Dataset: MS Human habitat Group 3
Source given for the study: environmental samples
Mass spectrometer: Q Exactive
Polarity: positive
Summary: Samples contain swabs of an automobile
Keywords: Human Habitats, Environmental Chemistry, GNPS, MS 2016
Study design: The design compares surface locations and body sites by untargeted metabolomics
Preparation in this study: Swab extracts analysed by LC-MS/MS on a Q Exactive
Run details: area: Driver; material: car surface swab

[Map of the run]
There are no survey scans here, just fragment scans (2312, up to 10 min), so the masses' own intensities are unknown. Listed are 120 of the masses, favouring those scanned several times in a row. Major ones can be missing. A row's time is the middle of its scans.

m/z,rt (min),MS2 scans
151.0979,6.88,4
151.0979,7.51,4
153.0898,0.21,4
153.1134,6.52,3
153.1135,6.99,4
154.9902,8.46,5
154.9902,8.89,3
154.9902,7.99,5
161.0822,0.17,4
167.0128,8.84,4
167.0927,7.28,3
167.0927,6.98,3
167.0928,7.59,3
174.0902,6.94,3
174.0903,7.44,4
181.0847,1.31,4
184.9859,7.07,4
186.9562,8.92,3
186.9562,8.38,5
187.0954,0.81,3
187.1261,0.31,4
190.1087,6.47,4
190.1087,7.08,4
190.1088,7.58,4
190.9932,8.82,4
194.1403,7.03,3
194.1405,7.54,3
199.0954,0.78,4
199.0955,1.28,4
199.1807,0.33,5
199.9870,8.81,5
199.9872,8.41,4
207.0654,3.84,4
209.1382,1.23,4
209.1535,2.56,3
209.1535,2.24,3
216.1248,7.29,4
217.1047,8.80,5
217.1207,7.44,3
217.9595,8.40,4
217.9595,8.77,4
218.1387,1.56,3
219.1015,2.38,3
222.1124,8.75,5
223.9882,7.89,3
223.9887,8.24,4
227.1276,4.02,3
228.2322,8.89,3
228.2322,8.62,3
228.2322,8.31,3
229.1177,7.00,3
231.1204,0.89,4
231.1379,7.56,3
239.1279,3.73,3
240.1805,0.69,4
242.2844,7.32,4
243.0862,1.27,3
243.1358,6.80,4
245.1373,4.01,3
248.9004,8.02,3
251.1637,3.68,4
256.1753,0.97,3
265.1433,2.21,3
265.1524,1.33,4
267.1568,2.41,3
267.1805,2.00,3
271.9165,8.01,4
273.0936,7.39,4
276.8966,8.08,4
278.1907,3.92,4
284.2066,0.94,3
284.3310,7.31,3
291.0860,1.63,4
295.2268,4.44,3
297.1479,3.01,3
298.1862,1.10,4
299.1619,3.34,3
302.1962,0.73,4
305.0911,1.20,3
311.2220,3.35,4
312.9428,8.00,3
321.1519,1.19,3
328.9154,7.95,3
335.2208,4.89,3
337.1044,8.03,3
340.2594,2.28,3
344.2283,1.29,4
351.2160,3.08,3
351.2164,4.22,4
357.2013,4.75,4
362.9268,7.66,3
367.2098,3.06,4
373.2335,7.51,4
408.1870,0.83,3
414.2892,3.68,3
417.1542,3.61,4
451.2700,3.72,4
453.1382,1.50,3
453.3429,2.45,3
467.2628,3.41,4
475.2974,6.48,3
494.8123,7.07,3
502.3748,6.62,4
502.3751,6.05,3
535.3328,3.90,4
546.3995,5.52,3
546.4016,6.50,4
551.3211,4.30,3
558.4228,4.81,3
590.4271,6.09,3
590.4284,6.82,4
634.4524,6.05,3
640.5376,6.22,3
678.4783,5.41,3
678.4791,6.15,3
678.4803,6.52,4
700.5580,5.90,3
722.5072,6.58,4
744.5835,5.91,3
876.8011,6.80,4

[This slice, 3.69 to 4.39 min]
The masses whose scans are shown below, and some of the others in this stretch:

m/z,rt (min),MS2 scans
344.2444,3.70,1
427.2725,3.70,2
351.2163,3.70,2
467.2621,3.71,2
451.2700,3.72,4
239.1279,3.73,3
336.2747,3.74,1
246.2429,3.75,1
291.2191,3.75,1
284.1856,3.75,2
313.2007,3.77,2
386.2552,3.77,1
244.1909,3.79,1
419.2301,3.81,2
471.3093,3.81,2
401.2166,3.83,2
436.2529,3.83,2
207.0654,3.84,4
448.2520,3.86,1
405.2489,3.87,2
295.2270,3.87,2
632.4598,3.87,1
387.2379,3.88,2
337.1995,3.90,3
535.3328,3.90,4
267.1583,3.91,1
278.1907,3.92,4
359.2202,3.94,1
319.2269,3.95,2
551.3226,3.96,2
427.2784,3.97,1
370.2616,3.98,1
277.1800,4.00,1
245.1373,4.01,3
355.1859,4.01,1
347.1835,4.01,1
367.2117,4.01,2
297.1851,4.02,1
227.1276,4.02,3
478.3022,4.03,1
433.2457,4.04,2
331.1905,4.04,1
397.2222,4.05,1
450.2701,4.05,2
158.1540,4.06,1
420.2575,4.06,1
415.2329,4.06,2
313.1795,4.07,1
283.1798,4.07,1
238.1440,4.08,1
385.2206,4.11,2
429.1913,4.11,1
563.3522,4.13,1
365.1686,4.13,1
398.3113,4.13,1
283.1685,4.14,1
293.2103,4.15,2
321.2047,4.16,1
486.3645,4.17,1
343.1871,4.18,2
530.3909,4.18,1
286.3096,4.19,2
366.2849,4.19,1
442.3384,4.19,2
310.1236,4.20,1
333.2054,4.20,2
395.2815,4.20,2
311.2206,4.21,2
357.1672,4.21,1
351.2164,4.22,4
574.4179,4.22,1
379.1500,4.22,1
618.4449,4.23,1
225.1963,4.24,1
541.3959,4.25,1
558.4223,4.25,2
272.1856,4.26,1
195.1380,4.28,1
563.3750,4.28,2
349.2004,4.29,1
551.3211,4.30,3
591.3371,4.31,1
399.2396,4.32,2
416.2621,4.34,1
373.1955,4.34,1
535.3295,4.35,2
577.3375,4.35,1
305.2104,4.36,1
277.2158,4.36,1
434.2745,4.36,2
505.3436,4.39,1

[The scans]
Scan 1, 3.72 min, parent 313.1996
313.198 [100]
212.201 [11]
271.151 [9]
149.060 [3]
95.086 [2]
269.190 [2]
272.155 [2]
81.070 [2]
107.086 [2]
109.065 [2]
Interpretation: Low-mass fragments fit 109.065 C7H9O+, 107.086 C8H11+, 95.086 C7H11+, 81.070 C6H9+.

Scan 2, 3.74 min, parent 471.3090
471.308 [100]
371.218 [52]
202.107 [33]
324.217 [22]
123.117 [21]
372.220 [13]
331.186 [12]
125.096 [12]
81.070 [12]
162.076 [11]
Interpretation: Ion formula probably C24H43N2O7+.
Annotated peaks: 471.308 C24H43N2O7+ (precursor); 371.218 C18H31N2O6+; 331.186 C15H27N2O6+; 324.217 C18H30NO4+; 202.107 C9H16NO4+; 162.076 C6H12NO4+; 125.096 C8H13O+; 123.117 C9H15+; 81.070 C6H9+

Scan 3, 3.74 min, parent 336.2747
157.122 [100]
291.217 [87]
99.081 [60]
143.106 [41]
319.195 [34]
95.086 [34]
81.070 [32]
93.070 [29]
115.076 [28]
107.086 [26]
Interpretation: Ranked ion formulas (unconfirmed): C17H38NO5+ 0.64. If C17H38NO5+: peaks explained: 291.217 C15H31O5+, 157.122 C9H17O2+, 143.106 C8H15O2+, 115.076 C6H11O2+, 107.086 C8H11+, 99.081 C6H11O+, 95.086 C7H11+, 93.070 C7H9+, 81.070 C6H9+. Losses from the precursor: C2H7N to 291.217.

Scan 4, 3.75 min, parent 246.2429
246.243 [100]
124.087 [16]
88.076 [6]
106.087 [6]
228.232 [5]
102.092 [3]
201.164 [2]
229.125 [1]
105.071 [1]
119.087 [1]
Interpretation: The ion is C14H32NO2+.
Annotated peaks: 246.243 C14H32NO2+ (precursor); 228.232 C14H30NO+

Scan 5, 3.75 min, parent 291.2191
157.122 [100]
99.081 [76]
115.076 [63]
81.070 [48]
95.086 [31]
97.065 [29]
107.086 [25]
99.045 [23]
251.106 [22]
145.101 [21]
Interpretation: Low-mass fragments fit 99.081 C6H11O+, 81.070 C6H9+.

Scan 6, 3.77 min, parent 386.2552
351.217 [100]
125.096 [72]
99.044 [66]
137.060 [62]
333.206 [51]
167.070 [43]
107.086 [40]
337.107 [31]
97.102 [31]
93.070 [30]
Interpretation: Ranked ion formulas (unconfirmed): C20H36NO6+ 0.27. Low-mass fragments fit 125.096 C8H13O+, 107.086 C8H11+, 99.044 C5H7O2+, 97.102 C7H13+, 93.070 C7H9+.

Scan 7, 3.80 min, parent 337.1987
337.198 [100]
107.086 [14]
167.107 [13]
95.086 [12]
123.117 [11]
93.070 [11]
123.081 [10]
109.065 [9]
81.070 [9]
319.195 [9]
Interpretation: Ion formula probably C17H30NaO5+. Another ion of the same compound would help confirm this.
Annotated peaks: 337.198 C17H30NaO5+ (precursor); 167.107 C10H15O2+; 123.117 C9H15+; 123.081 C8H11O+; 109.065 C7H9O+; 107.086 C8H11+; 95.086 C7H11+; 93.070 C7H9+; 81.070 C6H9+

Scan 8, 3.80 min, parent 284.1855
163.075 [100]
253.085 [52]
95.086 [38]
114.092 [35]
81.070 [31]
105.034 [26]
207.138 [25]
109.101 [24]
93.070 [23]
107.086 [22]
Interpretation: The ion is C15H26NO4+.
Annotated peaks: 207.138 C13H19O2+; 109.101 C8H13+; 107.086 C8H11+; 105.034 C7H5O+; 95.086 C7H11+; 93.070 C7H9+; 81.070 C6H9+

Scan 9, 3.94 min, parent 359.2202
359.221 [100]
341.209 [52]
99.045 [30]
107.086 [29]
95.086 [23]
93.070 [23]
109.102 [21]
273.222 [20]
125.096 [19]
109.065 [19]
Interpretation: The ion is C22H31O4+. A better scan would help confirm this.
Annotated peaks: 359.221 C22H31O4+ (precursor); 273.222 C19H29O+; 125.096 C8H13O+; 109.102 C8H13+; 109.065 C7H9O+; 107.086 C8H11+; 99.045 C5H7O2+; 95.086 C7H11+; 93.070 C7H9+

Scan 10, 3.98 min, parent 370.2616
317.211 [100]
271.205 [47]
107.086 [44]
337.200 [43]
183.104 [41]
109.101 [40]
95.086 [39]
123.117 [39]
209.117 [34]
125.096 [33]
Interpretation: Low-mass fragments fit 125.096 C8H13O+, 123.117 C9H15+, 109.101 C8H13+, 107.086 C8H11+, 95.086 C7H11+.

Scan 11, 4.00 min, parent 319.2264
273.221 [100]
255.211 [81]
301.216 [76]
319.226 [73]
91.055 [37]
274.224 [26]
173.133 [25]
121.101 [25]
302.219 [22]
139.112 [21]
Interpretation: The ion is C20H31O3+. Class: Prenol lipids.
Annotated peaks: 319.226 C20H31O3+ (precursor); 301.216 C20H29O2+; 273.221 C19H29O+; 255.211 C19H27+; 173.133 C13H17+; 139.112 C9H15O+; 121.101 C9H13+; 91.055 C7H7+

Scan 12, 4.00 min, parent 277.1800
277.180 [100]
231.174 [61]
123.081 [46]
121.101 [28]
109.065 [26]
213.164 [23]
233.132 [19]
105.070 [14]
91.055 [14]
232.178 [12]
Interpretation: The ion is C17H25O3+.
Annotated peaks: 277.180 C17H25O3+ (precursor); 231.174 C16H23O+; 213.164 C16H21+; 123.081 C8H11O+; 121.101 C9H13+; 109.065 C7H9O+; 105.070 C8H9+; 91.055 C7H7+

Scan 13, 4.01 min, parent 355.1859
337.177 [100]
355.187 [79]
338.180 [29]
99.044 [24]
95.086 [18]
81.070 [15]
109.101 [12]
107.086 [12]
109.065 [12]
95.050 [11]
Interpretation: Ion formula probably C20H28NaO4+. Another ion of the same compound would help confirm this.
Annotated peaks: 355.187 C20H28NaO4+ (precursor); 337.177 C20H26NaO3+; 109.101 C8H13+; 109.065 C7H9O+; 107.086 C8H11+; 99.044 C5H7O2+; 95.086 C7H11+; 95.050 C6H7O+; 81.070 C6H9+

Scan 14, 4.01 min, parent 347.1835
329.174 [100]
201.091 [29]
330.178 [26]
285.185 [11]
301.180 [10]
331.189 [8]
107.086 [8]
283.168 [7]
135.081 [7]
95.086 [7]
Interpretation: Likely formula C20H26O5 ([M+H]+, ion C20H27O5+). Class: Prenol lipids.
Annotated peaks: 329.174 C20H25O4+; 301.180 C19H25O3+; 285.185 C19H25O2+; 283.168 C19H23O2+; 201.091 C13H13O2+; 135.081 C9H11O+; 107.086 C8H11+; 95.086 C7H11+

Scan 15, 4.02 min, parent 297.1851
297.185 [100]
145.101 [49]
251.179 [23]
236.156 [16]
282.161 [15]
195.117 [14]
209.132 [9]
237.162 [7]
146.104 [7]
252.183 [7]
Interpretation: The ion is C20H25O2+.
Annotated peaks: 297.185 C20H25O2+ (precursor); 282.161 C19H22O2+•; 251.179 C19H23+; 236.156 C18H20+•; 209.132 C16H17+; 195.117 C15H15+; 145.101 C11H13+

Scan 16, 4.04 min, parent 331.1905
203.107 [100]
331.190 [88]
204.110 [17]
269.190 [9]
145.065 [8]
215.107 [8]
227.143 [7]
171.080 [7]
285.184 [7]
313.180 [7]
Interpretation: [M+H]+ of C20H26O4; best candidate, uncertain: 15-Hydroxy-7-oxodehydroabietic acid, CC(C)(O)c1ccc2c(c1)C(=O)CC1C(C)(C(=O)O)CCCC21C.
Chance of each structure for C20H26O4 [M+H]+: 15-Hydroxy-7-oxodehydroabietic acid, CC(C)(O)c1ccc2c(c1)C(=O)CC1C(C)(C(=O)O)CCCC21C, p=60%; something else, p=40%
Annotated peaks: 331.190 C20H27O4+ (precursor); 313.180 C20H25O3+; 285.184 C19H25O2+; 269.190 C19H25O+; 227.143 C16H19O+; 215.107 C14H15O2+; 203.107 C13H15O2+; 171.080 C12H11O+; 145.065 C10H9O+

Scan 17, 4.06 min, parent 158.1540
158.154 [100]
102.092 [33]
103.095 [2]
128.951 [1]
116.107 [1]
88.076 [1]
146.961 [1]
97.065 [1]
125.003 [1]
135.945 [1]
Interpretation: Likely formula C9H19NO ([M+H]+, ion C9H20NO+).
Annotated peaks: 158.154 C9H20NO+ (precursor); 102.092 C5H12NO+

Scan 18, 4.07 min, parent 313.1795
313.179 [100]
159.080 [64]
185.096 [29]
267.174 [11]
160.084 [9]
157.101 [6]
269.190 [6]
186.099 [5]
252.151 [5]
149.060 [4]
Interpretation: Comes out with scan 16, and the two masses fit one molecule, C20H26O4, as [M+H]+ there and [M+H-H2O]+ here. So this ion is probably C20H25O3+.
Annotated peaks: 313.179 C20H25O3+ (precursor); 269.190 C19H25O+; 267.174 C19H23O+; 185.096 C13H13O+; 159.080 C11H11O+; 157.101 C12H13+; 149.060 C9H9O2+

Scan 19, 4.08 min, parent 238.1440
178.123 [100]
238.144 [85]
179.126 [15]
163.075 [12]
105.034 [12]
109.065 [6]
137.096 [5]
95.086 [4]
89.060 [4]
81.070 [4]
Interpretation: The ion is C13H20NO3+.
Annotated peaks: 238.144 C13H20NO3+ (precursor); 178.123 C11H16NO+; 163.075 C10H11O2+; 137.096 C9H13O+; 109.065 C7H9O+; 105.034 C7H5O+

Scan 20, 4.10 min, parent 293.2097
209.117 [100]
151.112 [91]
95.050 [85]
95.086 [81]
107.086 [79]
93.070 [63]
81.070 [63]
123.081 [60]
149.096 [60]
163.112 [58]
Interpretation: Ranked ion formulas (unconfirmed): C18H29O3+ 0.44. Low-mass fragments fit 151.112 C10H15O+, 149.096 C10H13O+, 123.081 C8H11O+, 107.086 C8H11+, 95.086 C7H11+, 95.050 C6H7O+, 93.070 C7H9+, 81.070 C6H9+.

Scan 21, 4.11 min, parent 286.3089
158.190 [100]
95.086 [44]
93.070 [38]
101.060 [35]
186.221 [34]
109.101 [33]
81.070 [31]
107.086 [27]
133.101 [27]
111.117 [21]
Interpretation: Ranked ion formulas (unconfirmed): C18H40NO+ 0.29. Low-mass fragments fit 158.190 C10H24N+, 81.070 C6H9+.

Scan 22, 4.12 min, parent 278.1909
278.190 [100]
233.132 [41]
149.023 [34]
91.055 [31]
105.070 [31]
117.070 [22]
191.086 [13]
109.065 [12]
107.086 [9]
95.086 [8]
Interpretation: The ion is C20H24N+. Class: Dibenzocycloheptenes.
Annotated peaks: 278.190 C20H24N+ (precursor); 233.132 C18H17+; 191.086 C15H11+; 117.070 C9H9+; 107.086 C8H11+; 105.070 C8H9+; 95.086 C7H11+; 91.055 C7H7+

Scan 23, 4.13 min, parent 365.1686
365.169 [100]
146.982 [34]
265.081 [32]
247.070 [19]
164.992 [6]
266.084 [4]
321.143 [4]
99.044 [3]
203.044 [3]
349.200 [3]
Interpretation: Likely bis(2-butoxyethyl) 2-hydroxyethyl phosphate, CCCCOCCOP(=O)(OCCO)OCCOCCCC (C14H31O7P, [M+Na]+). Class: Organic phosphoric acids and derivatives.
Chance of each structure for C14H31O7P [M+Na]+: bis(2-butoxyethyl) 2-hydroxyethyl phosphate, CCCCOCCOP(=O)(OCCO)OCCOCCCC, p=71%; something else, p=29%
Annotated peaks: 365.169 C14H31NaO7P+ (precursor); 321.143 C12H27NaO6P+; 265.081 C8H19NaO6P+; 247.070 C8H17NaO5P+; 203.044 C6H13NaO4P+; 164.992 C2H7NaO5P+; 146.982 C2H5NaO4P+; 99.044 C5H7O2+

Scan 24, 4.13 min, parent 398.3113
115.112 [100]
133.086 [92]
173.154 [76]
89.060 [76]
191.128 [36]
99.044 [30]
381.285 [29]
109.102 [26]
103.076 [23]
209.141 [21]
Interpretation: The ion is C19H44NO7+. Class: Organooxygen compounds.
Annotated peaks: 381.285 C19H41O7+; 209.141 C12H19NO2+•; 191.128 C9H19O4+; 173.154 C10H21O2+; 115.112 C7H15O+; 109.102 C8H13+; 103.076 C5H11O2+; 99.044 C5H7O2+; 89.060 C4H9O2+

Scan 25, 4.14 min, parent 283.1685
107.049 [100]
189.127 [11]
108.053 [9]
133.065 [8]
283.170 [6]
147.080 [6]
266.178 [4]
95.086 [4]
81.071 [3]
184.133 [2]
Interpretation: The ion is C19H23O2+.
Chance of each structure for C19H24O3 [M+H-H2O]+: Centrolobol, Oc1ccc(CCCCC(O)CCc2ccc(O)cc2)cc1, p=10%; something else, p=90%
Annotated peaks: 283.170 C19H23O2+ (precursor); 189.127 C13H17O+; 147.080 C10H11O+; 133.065 C9H9O+; 107.049 C7H7O+; 95.086 C7H11+

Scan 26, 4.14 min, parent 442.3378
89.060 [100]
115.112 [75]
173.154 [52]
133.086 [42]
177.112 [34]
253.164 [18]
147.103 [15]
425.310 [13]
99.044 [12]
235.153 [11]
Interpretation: Likely formula C21H44O8 ([M+NH4]+, ion C21H48NO8+).
Chance of each structure for C21H44O8 [M+NH4]+: CCCCOCC(C)OCC(C)OCC(C)OCCOCCOCCOCCO (in silico), p=15%; something else, p=85%
Annotated peaks: 425.310 C21H45O8+; 253.164 C11H25O6+; 235.153 C11H23O5+; 177.112 C8H17O4+; 173.154 C10H21O2+; 115.112 C7H15O+; 99.044 C5H7O2+; 89.060 C4H9O2+

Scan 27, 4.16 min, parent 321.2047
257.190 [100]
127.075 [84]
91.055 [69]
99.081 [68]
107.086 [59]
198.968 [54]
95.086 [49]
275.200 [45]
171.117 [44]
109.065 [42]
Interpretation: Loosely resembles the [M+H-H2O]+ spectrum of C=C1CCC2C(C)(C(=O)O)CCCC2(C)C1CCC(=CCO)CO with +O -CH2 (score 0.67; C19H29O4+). Ranked ion formulas (unconfirmed): C19H29O4+ 0.66. If right, neutral C19H28O4, [M+H]+. If C19H29O4+: fragments: 275.200 C18H27O2+, 257.190 C18H25O+, 171.117 C13H15+, 127.075 C7H11O2+, 109.065 C7H9O+, 107.086 C8H11+, 99.081 C6H11O+, 95.086 C7H11+, 91.055 C7H7+. Losses from the precursor: CH2O2 to 275.200, CH2O2 + H2O to 257.190.

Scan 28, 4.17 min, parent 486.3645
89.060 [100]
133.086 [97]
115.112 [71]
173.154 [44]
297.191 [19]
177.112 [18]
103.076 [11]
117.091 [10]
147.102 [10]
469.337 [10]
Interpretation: Likely formula C23H48O9 ([M+NH4]+, ion C23H52NO9+).
Annotated peaks: 469.337 C23H49O9+; 297.191 C13H29O7+; 177.112 C8H17O4+; 173.154 C10H21O2+; 147.102 C7H15O3+; 117.091 C6H13O2+; 115.112 C7H15O+; 103.076 C5H11O2+; 89.060 C4H9O2+

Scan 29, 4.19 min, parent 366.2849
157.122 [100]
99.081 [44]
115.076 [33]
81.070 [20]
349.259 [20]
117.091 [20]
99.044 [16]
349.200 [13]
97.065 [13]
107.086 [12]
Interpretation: Likely formula C18H36O6 ([M+NH4]+, ion C18H40NO6+).
Chance of each structure for C18H36O6 [M+NH4]+: CC1COC(C)COC(C)COC(C)COC(C)COC(C)CO1, p=7%; 1,5,9,13,17,21-hexaoxacyclotetracosane, C1COCCCOCCCOCCCOCCCOCCCOC1, p=4%; C=CCOCC(C)OCC(C)OCC(C)OCC(C)OCC(C)O, p=4%; something else, p=85%
Annotated peaks: 349.259 C18H37O6+; 157.122 C9H17O2+; 117.091 C6H13O2+; 115.076 C6H11O2+; 107.086 C8H11+; 99.081 C6H11O+; 99.044 C5H7O2+; 97.065 C6H9O+; 81.070 C6H9+

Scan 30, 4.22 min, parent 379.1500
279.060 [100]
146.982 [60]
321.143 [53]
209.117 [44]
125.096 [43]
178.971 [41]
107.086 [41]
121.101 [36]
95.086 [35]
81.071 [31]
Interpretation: Low-mass fragments fit 125.096 C8H13O+, 121.101 C9H13+, 107.086 C8H11+, 95.086 C7H11+, 81.071 C6H9+.

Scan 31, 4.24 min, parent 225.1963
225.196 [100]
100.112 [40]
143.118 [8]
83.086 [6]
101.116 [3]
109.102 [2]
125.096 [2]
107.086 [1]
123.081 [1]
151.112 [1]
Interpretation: [M+H]+ of C13H24N2O: Dicyclohexylurea, O=C(NC1CCCCC1)NC1CCCCC1.
Chance of each structure for C13H24N2O [M+H]+: Dicyclohexylurea, O=C(NC1CCCCC1)NC1CCCCC1, p=93%; something else, p=7%
Annotated peaks: 225.196 C13H25N2O+ (precursor); 143.118 C7H15N2O+ (piece *NC(=O)NC1CCCCC1); 109.102 C8H13+; 100.112 C6H14N+ (piece *NC1CCCCC1); 83.086 C6H11+ (piece *C1CCCCC1)

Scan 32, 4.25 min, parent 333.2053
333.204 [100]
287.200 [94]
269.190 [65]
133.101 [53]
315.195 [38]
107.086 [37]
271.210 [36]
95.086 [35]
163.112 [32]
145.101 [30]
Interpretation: The ion is C20H29O4+.
Annotated peaks: 333.204 C20H29O4+ (precursor); 315.195 C20H27O3+; 287.200 C19H27O2+; 269.190 C19H25O+; 163.112 C11H15O+; 145.101 C11H13+; 107.086 C8H11+; 95.086 C7H11+

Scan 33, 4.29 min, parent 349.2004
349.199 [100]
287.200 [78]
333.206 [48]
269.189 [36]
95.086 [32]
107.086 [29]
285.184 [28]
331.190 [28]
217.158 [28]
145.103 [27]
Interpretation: The ion is C20H29O5+.
Annotated peaks: 349.199 C20H29O5+ (precursor); 331.190 C20H27O4+; 287.200 C19H27O2+; 285.184 C19H25O2+; 269.189 C19H25O+; 217.158 C15H21O+; 107.086 C8H11+; 95.086 C7H11+

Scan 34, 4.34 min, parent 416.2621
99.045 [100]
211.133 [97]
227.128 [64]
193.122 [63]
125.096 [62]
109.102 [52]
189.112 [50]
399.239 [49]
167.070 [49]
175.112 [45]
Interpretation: Ion formula probably C21H38NO7+.
Annotated peaks: 399.239 C21H35O7+; 227.128 C12H19O4+; 211.133 C12H19O3+; 193.122 C12H17O2+; 189.112 C9H17O4+; 175.112 C12H15O+; 167.070 C9H11O3+; 125.096 C8H13O+; 109.102 C8H13+; 99.045 C5H7O2+

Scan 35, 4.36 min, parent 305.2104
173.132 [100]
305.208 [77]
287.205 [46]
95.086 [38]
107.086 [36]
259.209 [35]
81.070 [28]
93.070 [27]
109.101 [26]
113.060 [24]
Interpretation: Low-mass fragments fit 173.132 C13H17+, 113.060 C6H9O2+, 109.101 C8H13+, 107.086 C8H11+, 95.086 C7H11+, 93.070 C7H9+, 81.070 C6H9+.

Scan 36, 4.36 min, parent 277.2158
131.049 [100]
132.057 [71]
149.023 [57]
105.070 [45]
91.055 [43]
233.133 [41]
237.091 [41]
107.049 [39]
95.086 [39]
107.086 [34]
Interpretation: The ion is C18H29O2+.
Annotated peaks: 132.057 C9H8O+•; 131.049 C9H7O+; 107.086 C8H11+; 107.049 C7H7O+; 105.070 C8H9+; 95.086 C7H11+; 91.055 C7H7+

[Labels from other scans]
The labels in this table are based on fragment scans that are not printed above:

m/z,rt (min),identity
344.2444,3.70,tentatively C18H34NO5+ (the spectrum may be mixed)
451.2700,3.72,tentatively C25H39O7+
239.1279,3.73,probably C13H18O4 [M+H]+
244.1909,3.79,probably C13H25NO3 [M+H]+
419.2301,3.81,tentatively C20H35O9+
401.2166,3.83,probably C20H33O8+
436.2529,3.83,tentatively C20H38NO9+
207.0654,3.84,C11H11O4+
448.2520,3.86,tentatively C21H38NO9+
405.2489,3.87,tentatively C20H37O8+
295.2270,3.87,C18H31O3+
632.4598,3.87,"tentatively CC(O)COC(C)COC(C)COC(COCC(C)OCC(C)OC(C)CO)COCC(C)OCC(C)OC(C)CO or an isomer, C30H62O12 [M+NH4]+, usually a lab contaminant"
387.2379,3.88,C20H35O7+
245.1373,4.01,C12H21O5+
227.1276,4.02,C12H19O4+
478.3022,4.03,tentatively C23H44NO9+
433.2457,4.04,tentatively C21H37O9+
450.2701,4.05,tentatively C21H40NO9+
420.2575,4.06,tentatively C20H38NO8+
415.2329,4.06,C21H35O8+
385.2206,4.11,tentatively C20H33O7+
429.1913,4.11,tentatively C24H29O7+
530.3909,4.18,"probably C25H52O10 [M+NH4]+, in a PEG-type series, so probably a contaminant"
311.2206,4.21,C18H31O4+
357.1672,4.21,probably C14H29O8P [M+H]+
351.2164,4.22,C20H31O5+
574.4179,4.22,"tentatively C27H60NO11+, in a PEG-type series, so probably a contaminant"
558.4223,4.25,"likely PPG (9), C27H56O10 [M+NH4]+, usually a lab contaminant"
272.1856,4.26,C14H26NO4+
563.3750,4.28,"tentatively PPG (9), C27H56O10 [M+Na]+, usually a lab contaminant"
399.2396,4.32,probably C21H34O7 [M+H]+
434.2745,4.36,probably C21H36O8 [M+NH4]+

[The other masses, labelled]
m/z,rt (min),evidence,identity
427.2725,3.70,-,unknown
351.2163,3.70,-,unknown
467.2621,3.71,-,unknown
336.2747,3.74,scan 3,unknown
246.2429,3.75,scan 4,C14H32NO2+
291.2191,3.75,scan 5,unknown
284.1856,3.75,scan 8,C15H26NO4+
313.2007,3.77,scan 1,unknown
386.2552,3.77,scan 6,unknown
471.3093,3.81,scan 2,tentatively C24H43N2O7+
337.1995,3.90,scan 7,tentatively C17H30NaO5+
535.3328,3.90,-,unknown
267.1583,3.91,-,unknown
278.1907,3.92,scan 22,C20H24N+
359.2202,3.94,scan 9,probably C22H31O4+
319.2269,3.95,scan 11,C20H31O3+
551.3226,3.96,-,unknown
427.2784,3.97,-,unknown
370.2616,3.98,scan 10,unknown
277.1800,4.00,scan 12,C17H25O3+
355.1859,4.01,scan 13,tentatively C20H28NaO4+
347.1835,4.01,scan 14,probably C20H26O5 [M+H]+
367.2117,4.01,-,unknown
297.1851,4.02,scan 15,C20H25O2+
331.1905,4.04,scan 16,"tentatively 15-Hydroxy-7-oxodehydroabietic acid, C20H26O4 [M+H]+"
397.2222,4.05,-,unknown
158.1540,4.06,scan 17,probably C9H19NO [M+H]+
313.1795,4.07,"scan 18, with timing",probably [M+H-H2O]+ of the molecule that gives 331.1905 (tentatively 15-Hydroxy-7-oxodehydroabietic acid)
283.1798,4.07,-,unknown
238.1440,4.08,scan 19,C13H20NO3+
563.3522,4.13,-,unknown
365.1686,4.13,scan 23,"likely bis(2-butoxyethyl) 2-hydroxyethyl phosphate, C14H31O7P [M+Na]+, usually a lab contaminant"
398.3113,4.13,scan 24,"C19H44NO7+, in a PEG-type series, so probably a contaminant"
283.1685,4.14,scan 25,C19H23O2+
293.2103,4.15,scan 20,unknown
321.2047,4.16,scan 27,unknown
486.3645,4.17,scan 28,"probably C23H48O9 [M+NH4]+, in a PEG-type series, so probably a contaminant"
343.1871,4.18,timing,"probably [M+H]+ of the molecule that gives 365.1686 (likely bis(2-butoxyethyl) 2-hydroxyethyl phosphate), usually a lab contaminant"
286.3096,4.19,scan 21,unknown
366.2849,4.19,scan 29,probably C18H36O6 [M+NH4]+
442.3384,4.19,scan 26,"probably C21H44O8 [M+NH4]+, in a PEG-type series, so probably a contaminant"
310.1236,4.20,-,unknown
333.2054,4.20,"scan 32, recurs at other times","C20H29O4+ (perhaps background, or a peak's tail)"
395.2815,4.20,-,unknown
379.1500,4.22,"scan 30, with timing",probably [M+Na]+ of the molecule that gives 357.1672 (C14H29O8P)
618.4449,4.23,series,"probably an ethoxylated polymer, one of a series 44.026 Da apart in neutral mass"
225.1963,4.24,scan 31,"Dicyclohexylurea, C13H24N2O [M+H]+, usually a lab contaminant"
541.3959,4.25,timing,"probably [M+H]+ of the molecule that gives 558.4223 (likely PPG (9)), usually a lab contaminant"
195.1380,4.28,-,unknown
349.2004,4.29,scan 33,C20H29O5+
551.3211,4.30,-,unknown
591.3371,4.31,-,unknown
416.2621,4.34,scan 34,tentatively C21H38NO7+
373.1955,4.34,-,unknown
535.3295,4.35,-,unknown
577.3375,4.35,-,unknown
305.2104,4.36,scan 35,unknown
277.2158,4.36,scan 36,C18H29O2+
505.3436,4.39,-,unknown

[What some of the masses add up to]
- At 4.04 min, 2 masses probably come from one molecule, tentatively 15-Hydroxy-7-oxodehydroabietic acid (C20H26O4): 331.1905 [M+H]+ and 313.1795 [M+H-H2O]+.
- At 4.13 min, 2 masses probably come from one molecule, likely bis(2-butoxyethyl) 2-hydroxyethyl phosphate (C14H31O7P), usually a lab contaminant: 365.1686 [M+Na]+ and 343.1871 [M+H]+.
- At 4.21 min, 2 masses probably come from one molecule, C14H29O8P: 357.1672 [M+H]+ and 379.1500 [M+Na]+.
- At 4.25 min, 2 masses probably come from one molecule, likely PPG (9) (C27H56O10), usually a lab contaminant: 558.4223 [M+NH4]+ and 541.3959 [M+H]+.